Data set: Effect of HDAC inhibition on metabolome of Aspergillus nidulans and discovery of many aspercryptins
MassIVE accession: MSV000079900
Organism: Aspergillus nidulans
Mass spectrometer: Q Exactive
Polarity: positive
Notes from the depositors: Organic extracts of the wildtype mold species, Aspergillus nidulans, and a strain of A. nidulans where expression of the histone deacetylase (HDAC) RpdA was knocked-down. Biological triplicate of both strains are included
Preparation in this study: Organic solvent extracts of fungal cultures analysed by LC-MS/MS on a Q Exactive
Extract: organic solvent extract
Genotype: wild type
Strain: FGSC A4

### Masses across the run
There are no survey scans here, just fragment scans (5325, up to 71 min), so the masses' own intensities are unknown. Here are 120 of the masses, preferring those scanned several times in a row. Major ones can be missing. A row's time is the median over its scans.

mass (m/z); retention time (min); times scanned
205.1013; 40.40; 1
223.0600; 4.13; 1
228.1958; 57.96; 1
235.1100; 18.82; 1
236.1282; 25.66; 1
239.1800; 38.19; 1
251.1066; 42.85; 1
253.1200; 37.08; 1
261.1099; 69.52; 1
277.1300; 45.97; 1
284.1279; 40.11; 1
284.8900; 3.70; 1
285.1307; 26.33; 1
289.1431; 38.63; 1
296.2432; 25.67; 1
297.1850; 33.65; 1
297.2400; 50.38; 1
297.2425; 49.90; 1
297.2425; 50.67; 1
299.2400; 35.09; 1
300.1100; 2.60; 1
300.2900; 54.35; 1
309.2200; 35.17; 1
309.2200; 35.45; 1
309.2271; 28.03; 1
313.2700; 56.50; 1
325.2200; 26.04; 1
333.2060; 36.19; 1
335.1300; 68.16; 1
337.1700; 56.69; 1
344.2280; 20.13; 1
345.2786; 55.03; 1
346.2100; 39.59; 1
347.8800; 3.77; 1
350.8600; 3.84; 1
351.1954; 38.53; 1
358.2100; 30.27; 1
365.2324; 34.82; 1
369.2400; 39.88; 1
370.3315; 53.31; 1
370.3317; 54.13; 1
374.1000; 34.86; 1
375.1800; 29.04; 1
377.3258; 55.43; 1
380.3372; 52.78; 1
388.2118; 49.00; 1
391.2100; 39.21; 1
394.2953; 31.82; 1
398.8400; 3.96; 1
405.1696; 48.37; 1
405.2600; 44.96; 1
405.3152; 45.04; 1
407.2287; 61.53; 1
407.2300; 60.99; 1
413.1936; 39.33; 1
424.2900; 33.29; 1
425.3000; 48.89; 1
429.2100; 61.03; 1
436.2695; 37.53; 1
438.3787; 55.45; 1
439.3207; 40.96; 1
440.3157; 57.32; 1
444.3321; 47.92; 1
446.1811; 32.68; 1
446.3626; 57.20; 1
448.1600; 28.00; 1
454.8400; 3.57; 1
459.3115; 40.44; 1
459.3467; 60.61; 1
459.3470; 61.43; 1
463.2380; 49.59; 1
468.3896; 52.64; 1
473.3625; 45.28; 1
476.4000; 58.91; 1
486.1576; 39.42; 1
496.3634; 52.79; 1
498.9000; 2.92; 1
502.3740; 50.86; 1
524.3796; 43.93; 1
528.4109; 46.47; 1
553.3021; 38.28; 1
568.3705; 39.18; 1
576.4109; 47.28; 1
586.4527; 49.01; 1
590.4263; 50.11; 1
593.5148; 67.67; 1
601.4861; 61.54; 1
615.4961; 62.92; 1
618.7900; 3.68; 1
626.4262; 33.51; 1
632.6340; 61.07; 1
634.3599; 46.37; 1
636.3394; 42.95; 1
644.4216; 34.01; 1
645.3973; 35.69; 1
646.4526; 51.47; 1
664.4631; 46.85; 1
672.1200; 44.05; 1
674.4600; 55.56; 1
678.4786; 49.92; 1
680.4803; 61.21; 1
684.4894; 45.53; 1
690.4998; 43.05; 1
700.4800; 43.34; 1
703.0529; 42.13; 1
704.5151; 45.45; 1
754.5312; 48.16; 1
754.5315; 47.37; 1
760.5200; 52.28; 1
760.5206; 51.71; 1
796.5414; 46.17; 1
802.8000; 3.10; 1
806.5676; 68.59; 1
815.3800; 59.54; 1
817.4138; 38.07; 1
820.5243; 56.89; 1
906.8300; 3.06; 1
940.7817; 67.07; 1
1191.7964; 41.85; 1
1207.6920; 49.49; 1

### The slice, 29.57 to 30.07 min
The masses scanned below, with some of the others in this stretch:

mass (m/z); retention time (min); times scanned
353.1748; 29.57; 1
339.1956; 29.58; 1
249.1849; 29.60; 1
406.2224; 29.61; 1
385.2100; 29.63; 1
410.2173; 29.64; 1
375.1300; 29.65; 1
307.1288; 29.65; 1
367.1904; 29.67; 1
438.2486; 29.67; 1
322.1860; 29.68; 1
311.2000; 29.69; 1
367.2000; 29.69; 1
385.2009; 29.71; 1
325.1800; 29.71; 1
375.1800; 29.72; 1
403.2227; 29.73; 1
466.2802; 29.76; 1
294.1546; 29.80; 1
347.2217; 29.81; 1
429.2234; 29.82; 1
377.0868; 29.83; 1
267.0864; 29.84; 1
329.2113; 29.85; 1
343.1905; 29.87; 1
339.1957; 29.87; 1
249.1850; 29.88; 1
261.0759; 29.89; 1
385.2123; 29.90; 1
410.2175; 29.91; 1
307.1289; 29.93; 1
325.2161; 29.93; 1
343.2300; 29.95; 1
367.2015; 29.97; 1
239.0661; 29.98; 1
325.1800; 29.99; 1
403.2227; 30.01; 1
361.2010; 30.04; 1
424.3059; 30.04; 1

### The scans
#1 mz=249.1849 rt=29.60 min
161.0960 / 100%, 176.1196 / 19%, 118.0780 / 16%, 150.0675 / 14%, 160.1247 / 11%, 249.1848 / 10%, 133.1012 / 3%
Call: Composition C16H25O2+; not identified further. Estimated probability 0.98.
Peak assignments:
- 118.0780: C9H10+•
- 150.0675: C9H10O2+•
- 160.1247: C12H16+•
- 161.0960: C11H13O+
- 176.1196: C12H16O+•
- 249.1848: C16H25O2+ (precursor)

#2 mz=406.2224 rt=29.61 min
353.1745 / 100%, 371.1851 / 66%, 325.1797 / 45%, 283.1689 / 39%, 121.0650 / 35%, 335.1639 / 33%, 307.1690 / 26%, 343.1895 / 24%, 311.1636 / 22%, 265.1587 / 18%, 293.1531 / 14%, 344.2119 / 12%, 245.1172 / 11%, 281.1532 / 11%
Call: Ion C22H32NO6+, likely [M+NH4]+ of C22H28O6; structure open. Estimated probability 0.98.
Peak assignments:
- 121.0650: C8H9O+
- 245.1172: C15H17O3+
- 265.1587: C19H21O+
- 307.1690: C21H23O2+
- 325.1797: C21H25O3+
- 335.1639: C22H23O3+
- 353.1745: C22H25O4+
- 371.1851: C22H27O5+

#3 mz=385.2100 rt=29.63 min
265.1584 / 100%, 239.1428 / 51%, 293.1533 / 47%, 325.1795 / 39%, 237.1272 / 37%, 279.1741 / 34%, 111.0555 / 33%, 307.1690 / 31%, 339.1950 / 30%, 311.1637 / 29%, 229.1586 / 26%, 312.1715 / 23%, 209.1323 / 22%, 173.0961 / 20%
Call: Probably not a sample metabolite as such: calcium adduct ion, CaC14H34N4O4Na+. Estimated probability 0.67.

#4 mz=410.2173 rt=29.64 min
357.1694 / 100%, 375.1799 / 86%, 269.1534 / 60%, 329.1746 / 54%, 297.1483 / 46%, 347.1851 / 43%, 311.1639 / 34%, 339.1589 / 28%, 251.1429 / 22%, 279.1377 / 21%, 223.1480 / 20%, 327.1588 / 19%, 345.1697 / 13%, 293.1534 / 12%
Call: Ion C21H32NO7+, likely [M+NH4]+ of C21H28O7; structure open. Estimated probability 0.99.
Peak assignments:
- 223.1480: C17H19+
- 251.1429: C18H19O+
- 269.1534: C18H21O2+
- 279.1377: C19H19O2+
- 293.1534: C20H21O2+
- 297.1483: C19H21O3+
- 311.1639: C20H23O3+
- 327.1588: C20H23O4+
- 329.1746: C20H25O4+
- 339.1589: C21H23O4+
- 345.1697: C20H25O5+
- 347.1851: C20H27O5+
- 357.1694: C21H25O5+
- 375.1799: C21H27O6+

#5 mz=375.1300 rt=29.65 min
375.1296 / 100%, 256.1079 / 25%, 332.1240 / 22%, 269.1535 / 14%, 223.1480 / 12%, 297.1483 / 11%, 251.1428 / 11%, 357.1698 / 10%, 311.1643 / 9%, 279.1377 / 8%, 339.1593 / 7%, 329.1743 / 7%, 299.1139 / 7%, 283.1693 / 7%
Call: Precursor loses HNCO to 332.1240. No confident formula. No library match.

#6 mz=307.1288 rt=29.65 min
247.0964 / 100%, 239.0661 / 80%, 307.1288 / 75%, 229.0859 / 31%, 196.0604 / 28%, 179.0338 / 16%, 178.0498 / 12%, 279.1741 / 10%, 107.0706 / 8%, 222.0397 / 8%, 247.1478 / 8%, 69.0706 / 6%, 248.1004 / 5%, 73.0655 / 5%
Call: Precursor loses C5H8 to 239.0661. Formula candidates: C15H19N2O5+ 0.62. If right, neutral C15H18N2O5, [M+H]+. If C15H19N2O5+: fragment formulas: 247.0964 C14H15O4+, 239.0661 C10H11N2O5+, 229.0859 C14H13O3+, 222.0397 C10H8NO5+, 196.0604 C9H10NO4+, 179.0338 C9H7O4+, 178.0498 C9H8NO3+, 107.0706 C4H11O3+, 73.0655 C4H9O+, 69.0706 C5H9+. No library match.

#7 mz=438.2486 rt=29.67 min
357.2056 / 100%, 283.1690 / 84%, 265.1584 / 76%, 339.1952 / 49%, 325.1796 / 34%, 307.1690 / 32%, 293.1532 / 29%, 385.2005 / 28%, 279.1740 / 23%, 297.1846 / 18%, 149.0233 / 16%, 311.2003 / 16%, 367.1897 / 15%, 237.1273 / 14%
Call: Ion C23H36NO7+, likely [M+NH4]+ of C23H32O7; structure open.

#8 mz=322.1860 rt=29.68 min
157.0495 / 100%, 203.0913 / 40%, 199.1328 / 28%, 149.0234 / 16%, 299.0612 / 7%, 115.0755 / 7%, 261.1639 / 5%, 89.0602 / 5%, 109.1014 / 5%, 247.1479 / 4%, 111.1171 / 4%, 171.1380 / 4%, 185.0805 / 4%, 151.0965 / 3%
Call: Ion C14H28NO7+, likely [M+NH4]+ of C14H24O7; structure open. Estimated probability 0.74.
Peak assignments:
- 89.0602: C4H9O2+
- 109.1014: C8H13+
- 111.1171: C8H15+
- 115.0755: C6H11O2+
- 149.0234: C8H5O3+
- 157.0495: C7H9O4+
- 171.1380: C10H19O2+
- 199.1328: C11H19O3+
- 203.0913: C9H15O5+

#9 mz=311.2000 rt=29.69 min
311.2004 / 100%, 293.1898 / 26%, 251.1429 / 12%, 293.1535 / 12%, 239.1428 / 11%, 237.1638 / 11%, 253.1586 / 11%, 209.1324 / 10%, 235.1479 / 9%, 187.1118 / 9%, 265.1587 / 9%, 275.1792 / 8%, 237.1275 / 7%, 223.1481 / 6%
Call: Composition C21H27O2+; not identified further. Estimated probability 0.99.
Peak assignments:
- 187.1118: C13H15O+
- 209.1324: C16H17+
- 223.1481: C17H19+
- 235.1479: C18H19+
- 237.1275: C17H17O+
- 237.1638: C18H21+
- 239.1428: C17H19O+
- 251.1429: C18H19O+
- 253.1586: C18H21O+
- 265.1587: C19H21O+
- 275.1792: C21H23+
- 293.1898: C21H25O+
- 311.2004: C21H27O2+ (precursor)

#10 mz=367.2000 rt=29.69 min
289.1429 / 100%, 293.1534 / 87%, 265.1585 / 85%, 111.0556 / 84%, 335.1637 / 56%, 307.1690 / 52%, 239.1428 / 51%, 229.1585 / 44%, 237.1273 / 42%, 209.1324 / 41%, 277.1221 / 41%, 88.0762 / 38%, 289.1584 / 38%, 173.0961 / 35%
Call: Tentative composition C22H27N2O3+. Estimated probability 0.65.
Peak assignments:
- 88.0762: C4H10NO+
- 111.0556: C5H7N2O+
- 173.0961: C12H13O+
- 209.1324: C16H17+
- 229.1585: C16H21O+
- 237.1273: C17H17O+
- 239.1428: C17H19O+
- 265.1585: C19H21O+
- 277.1221: C19H17O2+
- 289.1584: C21H21O+
- 293.1534: C20H21O2+
- 307.1690: C21H23O2+

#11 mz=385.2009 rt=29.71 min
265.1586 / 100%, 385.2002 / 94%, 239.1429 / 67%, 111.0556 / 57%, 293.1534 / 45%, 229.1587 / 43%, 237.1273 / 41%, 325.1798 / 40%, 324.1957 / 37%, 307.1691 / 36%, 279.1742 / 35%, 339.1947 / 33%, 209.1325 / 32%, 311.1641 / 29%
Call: Composition C23H29O5+; not identified further. Estimated probability 0.99.
Peak assignments:
- 209.1325: C16H17+
- 229.1587: C16H21O+
- 237.1273: C17H17O+
- 239.1429: C17H19O+
- 265.1586: C19H21O+
- 279.1742: C20H23O+
- 293.1534: C20H21O2+
- 307.1691: C21H23O2+
- 311.1641: C20H23O3+
- 325.1798: C21H25O3+
- 385.2002: C23H29O5+ (precursor)

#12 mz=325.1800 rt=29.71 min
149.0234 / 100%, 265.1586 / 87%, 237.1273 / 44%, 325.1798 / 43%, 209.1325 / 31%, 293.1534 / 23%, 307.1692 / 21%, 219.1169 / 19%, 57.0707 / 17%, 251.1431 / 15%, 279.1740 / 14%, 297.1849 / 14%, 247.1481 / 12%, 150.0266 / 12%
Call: Composition C21H25O3+; not identified further. Estimated probability 0.99.
Peak assignments:
- 57.0707: C4H9+
- 149.0234: C8H5O3+
- 209.1325: C16H17+
- 219.1169: C17H15+
- 237.1273: C17H17O+
- 247.1481: C19H19+
- 251.1431: C18H19O+
- 265.1586: C19H21O+
- 293.1534: C20H21O2+
- 297.1849: C20H25O2+
- 307.1692: C21H23O2+
- 325.1798: C21H25O3+ (precursor)

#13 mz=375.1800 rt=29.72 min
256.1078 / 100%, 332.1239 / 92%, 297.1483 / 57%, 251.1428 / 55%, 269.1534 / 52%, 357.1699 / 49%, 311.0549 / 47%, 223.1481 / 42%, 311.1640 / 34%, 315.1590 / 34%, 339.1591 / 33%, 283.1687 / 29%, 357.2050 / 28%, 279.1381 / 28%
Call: Ion C21H27O6+, likely [M+H]+ of C21H26O6; structure open.

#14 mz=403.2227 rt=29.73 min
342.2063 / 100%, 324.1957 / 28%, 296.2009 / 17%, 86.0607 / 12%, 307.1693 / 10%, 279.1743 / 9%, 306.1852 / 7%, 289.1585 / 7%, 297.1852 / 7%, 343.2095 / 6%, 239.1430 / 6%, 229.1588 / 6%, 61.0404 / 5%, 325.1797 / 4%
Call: Tentative composition C22H31N2O5+. Estimated probability 0.77.
Peak assignments:
- 86.0607: C4H8NO+
- 229.1588: C16H21O+
- 239.1430: C17H19O+
- 279.1743: C20H23O+
- 289.1585: C21H21O+
- 296.2009: C20H26NO+
- 297.1852: C20H25O2+
- 306.1852: C21H24NO+
- 307.1693: C21H23O2+
- 324.1957: C21H26NO2+
- 325.1797: C21H25O3+
- 342.2063: C21H28NO3+

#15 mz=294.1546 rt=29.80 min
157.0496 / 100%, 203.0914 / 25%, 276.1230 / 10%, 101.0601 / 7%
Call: Likely Triethyl citrate, CCOC(=O)CC(O)(CC(=O)OCC)C(=O)OCC or a close isomer (C12H20O7, [M+NH4]+). Estimated probability 0.87.
Peak assignments:
- 101.0601: C5H9O2+
- 157.0496: C7H9O4+
- 203.0914: C9H15O5+
Candidates for C12H20O7 [M+NH4]+, with the chance of each:
- Triethyl citrate, CCOC(=O)CC(O)(CC(=O)OCC)C(=O)OCC, p=42%
- other, p=58%

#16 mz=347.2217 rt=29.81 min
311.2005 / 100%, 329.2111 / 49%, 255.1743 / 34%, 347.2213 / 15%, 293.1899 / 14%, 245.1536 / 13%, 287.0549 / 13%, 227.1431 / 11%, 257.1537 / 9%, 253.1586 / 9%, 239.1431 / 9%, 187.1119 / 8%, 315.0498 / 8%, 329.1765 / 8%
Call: Ion C21H31O4+, likely [M+H]+ of C21H30O4; structure open. Estimated probability 0.84.
Peak assignments:
- 187.1119: C13H15O+
- 227.1431: C16H19O+
- 245.1536: C16H21O2+
- 253.1586: C18H21O+
- 255.1743: C18H23O+
- 257.1537: C17H21O2+
- 293.1899: C21H25O+
- 311.2005: C21H27O2+
- 329.2111: C21H29O3+
- 347.2213: C21H31O4+ (precursor)
Candidates for C21H30O4 [M+H]+, with the chance of each:
- 13,14-dehydro-15-cyclohexyl Carbaprostacyclin, O=C(O)CCCC=C1CC2CC(O)C(C#CC3(O)CCCCC3)C2C1, p=6%
- Corticosterone, CC12CCC(=O)C=C1CCC1C2C(O)CC2(C)C(C(=O)CO)CCC12, p=5%
- CC#CCCC(O)C=CC1C(O)CC2CC(=CCCCC(=O)O)CC21, p=3%
- other, p=86%

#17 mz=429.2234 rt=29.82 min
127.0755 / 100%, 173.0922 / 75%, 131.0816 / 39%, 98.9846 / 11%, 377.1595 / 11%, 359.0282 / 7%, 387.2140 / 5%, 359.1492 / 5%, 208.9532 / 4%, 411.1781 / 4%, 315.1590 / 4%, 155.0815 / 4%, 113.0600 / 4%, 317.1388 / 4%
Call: By mass alone: 173.0922 C7H13N2O3+, 131.0816 C5H11N2O2+, 127.0755 C7H11O2+. Formula candidates: C20H33N2O8+ 0.41. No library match.

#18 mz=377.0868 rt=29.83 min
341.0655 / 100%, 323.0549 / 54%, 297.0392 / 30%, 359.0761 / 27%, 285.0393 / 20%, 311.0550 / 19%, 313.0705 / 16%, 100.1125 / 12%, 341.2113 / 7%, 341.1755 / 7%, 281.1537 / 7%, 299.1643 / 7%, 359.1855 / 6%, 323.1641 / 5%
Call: Ion C18H17O9+, likely [M+H]+ of C18H16O9; structure open. Estimated probability 0.96.
Peak assignments:
- 285.0393: C15H9O6+
- 297.0392: C16H9O6+
- 311.0550: C17H11O6+
- 313.0705: C17H13O6+
- 323.0549: C18H11O6+
- 341.0655: C18H13O7+
- 359.0761: C18H15O8+
Candidates for C18H16O9 [M+H]+, with the chance of each:
- O=C1c2cc(O)cc(O)c2C(=O)c2c1cc(O)c(C(CO)C(O)CO)c2O (in silico), p=14%
- other, p=86%

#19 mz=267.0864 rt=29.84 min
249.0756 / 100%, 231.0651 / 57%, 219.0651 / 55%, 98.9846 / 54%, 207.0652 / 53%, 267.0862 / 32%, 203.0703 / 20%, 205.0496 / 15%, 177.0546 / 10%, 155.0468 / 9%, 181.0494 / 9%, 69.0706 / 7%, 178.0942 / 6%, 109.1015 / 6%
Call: Composition C13H15O6+; not identified further. Estimated probability 1.00.
Peak assignments:
- 69.0706: C5H9+
- 177.0546: C10H9O3+
- 181.0494: C9H9O4+
- 203.0703: C12H11O3+
- 205.0496: C11H9O4+
- 207.0652: C11H11O4+
- 219.0651: C12H11O4+
- 231.0651: C13H11O4+
- 249.0756: C13H13O5+
- 267.0862: C13H15O6+ (precursor)

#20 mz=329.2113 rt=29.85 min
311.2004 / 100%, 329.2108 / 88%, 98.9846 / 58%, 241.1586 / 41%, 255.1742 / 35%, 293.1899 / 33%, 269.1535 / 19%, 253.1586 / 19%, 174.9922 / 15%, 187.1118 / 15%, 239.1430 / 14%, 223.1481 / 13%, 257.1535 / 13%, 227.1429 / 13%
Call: Composition C21H29O3+; not identified further. Estimated probability 1.00.
Peak assignments:
- 187.1118: C13H15O+
- 223.1481: C17H19+
- 227.1429: C16H19O+
- 239.1430: C17H19O+
- 241.1586: C17H21O+
- 253.1586: C18H21O+
- 255.1742: C18H23O+
- 257.1535: C17H21O2+
- 269.1535: C18H21O2+
- 293.1899: C21H25O+
- 311.2004: C21H27O2+
- 329.2108: C21H29O3+ (precursor)

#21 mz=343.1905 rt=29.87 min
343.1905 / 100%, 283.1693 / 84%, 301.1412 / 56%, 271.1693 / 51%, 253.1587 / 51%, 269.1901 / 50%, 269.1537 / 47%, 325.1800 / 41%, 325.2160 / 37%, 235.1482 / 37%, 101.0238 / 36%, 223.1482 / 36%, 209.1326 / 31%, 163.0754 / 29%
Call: Composition C21H27O4+; not identified further. Estimated probability 0.99.
Peak assignments:
- 101.0238: C4H5O3+
- 163.0754: C10H11O2+
- 209.1326: C16H17+
- 223.1482: C17H19+
- 235.1482: C18H19+
- 253.1587: C18H21O+
- 269.1537: C18H21O2+
- 269.1901: C19H25O+
- 271.1693: C18H23O2+
- 283.1693: C19H23O2+
- 325.1800: C21H25O3+
- 343.1905: C21H27O4+ (precursor)

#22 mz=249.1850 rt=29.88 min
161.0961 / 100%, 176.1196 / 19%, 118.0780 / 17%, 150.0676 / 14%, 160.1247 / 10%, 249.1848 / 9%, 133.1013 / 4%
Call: Composition C16H25O2+; not identified further. Estimated probability 0.98.
Peak assignments:
- 118.0780: C9H10+•
- 150.0676: C9H10O2+•
- 160.1247: C12H16+•
- 161.0961: C11H13O+
- 176.1196: C12H16O+•
- 249.1848: C16H25O2+ (precursor)

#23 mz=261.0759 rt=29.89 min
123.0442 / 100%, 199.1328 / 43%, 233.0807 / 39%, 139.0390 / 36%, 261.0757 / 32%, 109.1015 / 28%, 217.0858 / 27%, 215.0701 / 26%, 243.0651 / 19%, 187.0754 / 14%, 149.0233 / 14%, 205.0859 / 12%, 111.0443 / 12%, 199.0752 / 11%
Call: Composition C14H13O5+; not identified further. Estimated probability 0.99.
Peak assignments:
- 111.0443: C6H7O2+
- 123.0442: C7H7O2+
- 139.0390: C7H7O3+
- 149.0233: C8H5O3+
- 187.0754: C12H11O2+
- 199.0752: C13H11O2+
- 205.0859: C12H13O3+
- 215.0701: C13H11O3+
- 217.0858: C13H13O3+
- 233.0807: C13H13O4+
- 243.0651: C14H11O4+
- 261.0757: C14H13O5+ (precursor)

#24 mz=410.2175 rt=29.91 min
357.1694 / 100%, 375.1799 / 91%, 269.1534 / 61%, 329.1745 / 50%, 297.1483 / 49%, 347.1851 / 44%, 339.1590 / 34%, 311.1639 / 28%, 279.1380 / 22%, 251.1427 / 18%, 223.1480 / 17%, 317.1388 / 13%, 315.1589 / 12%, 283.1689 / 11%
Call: Ion C21H32NO7+, likely [M+NH4]+ of C21H28O7; structure open. Estimated probability 0.99.
Peak assignments:
- 223.1480: C17H19+
- 269.1534: C18H21O2+
- 279.1380: C19H19O2+
- 297.1483: C19H21O3+
- 311.1639: C20H23O3+
- 315.1589: C19H23O4+
- 317.1388: C18H21O5+
- 329.1745: C20H25O4+
- 339.1590: C21H23O4+
- 347.1851: C20H27O5+
- 357.1694: C21H25O5+
- 375.1799: C21H27O6+

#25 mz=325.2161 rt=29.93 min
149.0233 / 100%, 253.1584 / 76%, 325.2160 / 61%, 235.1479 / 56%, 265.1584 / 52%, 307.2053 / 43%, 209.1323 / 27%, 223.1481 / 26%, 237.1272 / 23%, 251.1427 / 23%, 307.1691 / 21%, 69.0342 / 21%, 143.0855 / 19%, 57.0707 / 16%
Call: Composition C22H29O2+; not identified further. Estimated probability 1.00.
Peak assignments:
- 57.0707: C4H9+
- 69.0342: C4H5O+
- 143.0855: C11H11+
- 209.1323: C16H17+
- 223.1481: C17H19+
- 235.1479: C18H19+
- 237.1272: C17H17O+
- 253.1584: C18H21O+
- 325.2160: C22H29O2+ (precursor)

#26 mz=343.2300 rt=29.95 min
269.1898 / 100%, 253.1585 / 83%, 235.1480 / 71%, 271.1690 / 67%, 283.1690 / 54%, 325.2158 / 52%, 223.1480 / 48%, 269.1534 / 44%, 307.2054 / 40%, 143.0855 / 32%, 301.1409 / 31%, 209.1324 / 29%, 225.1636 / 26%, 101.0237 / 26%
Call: By mass alone: 143.0855 C11H11+, 101.0237 C4H5O3+. No confident formula. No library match.

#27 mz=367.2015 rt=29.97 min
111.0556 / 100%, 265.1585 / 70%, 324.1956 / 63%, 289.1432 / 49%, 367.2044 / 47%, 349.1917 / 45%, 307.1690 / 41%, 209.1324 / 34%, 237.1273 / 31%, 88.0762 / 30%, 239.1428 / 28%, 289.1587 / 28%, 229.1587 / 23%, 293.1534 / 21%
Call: Tentative composition C22H27N2O3+. Estimated probability 0.65.
Peak assignments:
- 88.0762: C4H10NO+
- 111.0556: C5H7N2O+
- 209.1324: C16H17+
- 229.1587: C16H21O+
- 237.1273: C17H17O+
- 239.1428: C17H19O+
- 265.1585: C19H21O+
- 289.1587: C21H21O+
- 293.1534: C20H21O2+
- 307.1690: C21H23O2+
- 324.1956: C21H26NO2+
- 349.1917: C22H25N2O2+
- 367.2044: C22H27N2O3+ (precursor)

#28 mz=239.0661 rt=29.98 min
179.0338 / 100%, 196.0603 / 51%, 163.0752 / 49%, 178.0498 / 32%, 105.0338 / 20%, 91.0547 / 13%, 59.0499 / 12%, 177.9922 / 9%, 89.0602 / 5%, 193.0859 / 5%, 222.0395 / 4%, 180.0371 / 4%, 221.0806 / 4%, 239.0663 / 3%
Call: Tentative composition C10H11N2O5+. Estimated probability 0.84.
Peak assignments:
- 59.0499: C3H7O+
- 91.0547: C7H7+
- 105.0338: C7H5O+
- 178.0498: C9H8NO3+
- 179.0338: C9H7O4+
- 196.0603: C9H10NO4+
- 222.0395: C10H8NO5+
- 239.0663: C10H11N2O5+ (precursor)

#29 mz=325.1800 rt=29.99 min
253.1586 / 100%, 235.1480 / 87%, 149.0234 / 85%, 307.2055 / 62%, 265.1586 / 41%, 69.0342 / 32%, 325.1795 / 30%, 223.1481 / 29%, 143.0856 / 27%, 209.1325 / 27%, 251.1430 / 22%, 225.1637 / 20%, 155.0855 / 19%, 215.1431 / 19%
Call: Composition C21H25O3+; not identified further. Estimated probability 0.97.
Peak assignments:
- 69.0342: C4H5O+
- 143.0856: C11H11+
- 149.0234: C8H5O3+
- 155.0855: C12H11+
- 209.1325: C16H17+
- 215.1431: C15H19O+
- 223.1481: C17H19+
- 225.1637: C17H21+
- 235.1480: C18H19+
- 251.1430: C18H19O+
- 253.1586: C18H21O+
- 265.1586: C19H21O+
- 325.1795: C21H25O3+ (precursor)

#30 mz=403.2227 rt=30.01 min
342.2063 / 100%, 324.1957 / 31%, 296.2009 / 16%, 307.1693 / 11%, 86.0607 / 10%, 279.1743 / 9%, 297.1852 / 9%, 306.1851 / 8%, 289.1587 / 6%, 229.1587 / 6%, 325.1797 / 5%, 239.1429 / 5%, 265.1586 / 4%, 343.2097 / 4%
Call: Tentative composition C22H31N2O5+. Estimated probability 0.77.
Peak assignments:
- 86.0607: C4H8NO+
- 229.1587: C16H21O+
- 239.1429: C17H19O+
- 265.1586: C19H21O+
- 279.1743: C20H23O+
- 289.1587: C21H21O+
- 296.2009: C20H26NO+
- 297.1852: C20H25O2+
- 306.1851: C21H24NO+
- 307.1693: C21H23O2+
- 324.1957: C21H26NO2+
- 325.1797: C21H25O3+
- 342.2063: C21H28NO3+

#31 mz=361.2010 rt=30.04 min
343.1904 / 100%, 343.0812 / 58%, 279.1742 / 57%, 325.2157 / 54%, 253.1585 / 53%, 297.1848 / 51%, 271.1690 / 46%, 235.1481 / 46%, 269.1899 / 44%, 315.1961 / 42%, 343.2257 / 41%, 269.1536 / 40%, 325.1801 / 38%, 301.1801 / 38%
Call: Composition C21H29O5+; not identified further. Estimated probability 0.99.
Peak assignments:
- 235.1481: C18H19+
- 253.1585: C18H21O+
- 269.1536: C18H21O2+
- 269.1899: C19H25O+
- 271.1690: C18H23O2+
- 279.1742: C20H23O+
- 297.1848: C20H25O2+
- 301.1801: C19H25O3+
- 315.1961: C20H27O3+
- 325.1801: C21H25O3+
- 343.1904: C21H27O4+

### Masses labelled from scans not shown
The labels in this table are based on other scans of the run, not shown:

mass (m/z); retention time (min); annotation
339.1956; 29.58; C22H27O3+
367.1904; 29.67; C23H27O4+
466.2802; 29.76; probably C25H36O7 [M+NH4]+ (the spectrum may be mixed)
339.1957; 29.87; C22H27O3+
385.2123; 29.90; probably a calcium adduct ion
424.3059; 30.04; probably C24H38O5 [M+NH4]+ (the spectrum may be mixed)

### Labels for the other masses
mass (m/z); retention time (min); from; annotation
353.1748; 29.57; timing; probably [M+H-2H2O]+ of the molecule that gives 406.2224 (C22H28O6)
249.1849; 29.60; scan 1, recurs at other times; C16H25O2+ (perhaps background, or a peak's tail)
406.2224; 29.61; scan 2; probably C22H28O6 [M+NH4]+
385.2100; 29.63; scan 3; probably a calcium adduct ion
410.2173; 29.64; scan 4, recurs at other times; probably C21H28O7 [M+NH4]+ (perhaps background, or a peak's tail)
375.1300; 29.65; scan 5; unknown
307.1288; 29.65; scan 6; unknown
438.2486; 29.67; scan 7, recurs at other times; probably C23H32O7 [M+NH4]+ (perhaps background, or a peak's tail)
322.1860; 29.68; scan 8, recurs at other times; probably C14H24O7 [M+NH4]+ (perhaps background, or a peak's tail)
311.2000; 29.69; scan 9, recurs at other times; C21H27O2+ (perhaps background, or a peak's tail)
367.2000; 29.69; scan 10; tentatively C22H27N2O3+
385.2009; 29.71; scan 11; C23H29O5+
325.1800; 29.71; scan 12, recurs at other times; C21H25O3+ (perhaps background, or a peak's tail)
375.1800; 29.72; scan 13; probably C21H26O6 [M+H]+
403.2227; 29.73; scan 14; tentatively C22H31N2O5+
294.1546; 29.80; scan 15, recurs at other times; likely Triethyl citrate or an isomer, C12H20O7 [M+NH4]+, usually a lab contaminant (perhaps background, or a peak's tail)
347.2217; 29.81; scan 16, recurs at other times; probably C21H30O4 [M+H]+ (perhaps background, or a peak's tail)
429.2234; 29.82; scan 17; unknown
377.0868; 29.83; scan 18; probably C18H16O9 [M+H]+
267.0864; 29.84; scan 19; C13H15O6+
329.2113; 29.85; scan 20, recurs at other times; C21H29O3+ (perhaps background, or a peak's tail)
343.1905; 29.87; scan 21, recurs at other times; C21H27O4+ (perhaps background, or a peak's tail)
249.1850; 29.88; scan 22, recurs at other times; C16H25O2+ (perhaps background, or a peak's tail)
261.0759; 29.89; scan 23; C14H13O5+
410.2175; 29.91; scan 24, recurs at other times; probably C21H28O7 [M+NH4]+ (perhaps background, or a peak's tail)
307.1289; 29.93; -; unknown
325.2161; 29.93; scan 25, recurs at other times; C22H29O2+ (perhaps background, or a peak's tail)
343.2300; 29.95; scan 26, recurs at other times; unknown (perhaps background, or a peak's tail)
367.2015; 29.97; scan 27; tentatively C22H27N2O3+
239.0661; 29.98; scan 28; tentatively C10H11N2O5+
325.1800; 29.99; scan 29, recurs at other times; C21H25O3+ (perhaps background, or a peak's tail)
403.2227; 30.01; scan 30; tentatively C22H31N2O5+
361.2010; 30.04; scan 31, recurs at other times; C21H29O5+ (perhaps background, or a peak's tail)

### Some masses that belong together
- At 29.61 min, 2 masses probably come from one molecule, C22H28O6: 406.2224 [M+NH4]+ and 353.1748 [M+H-2H2O]+.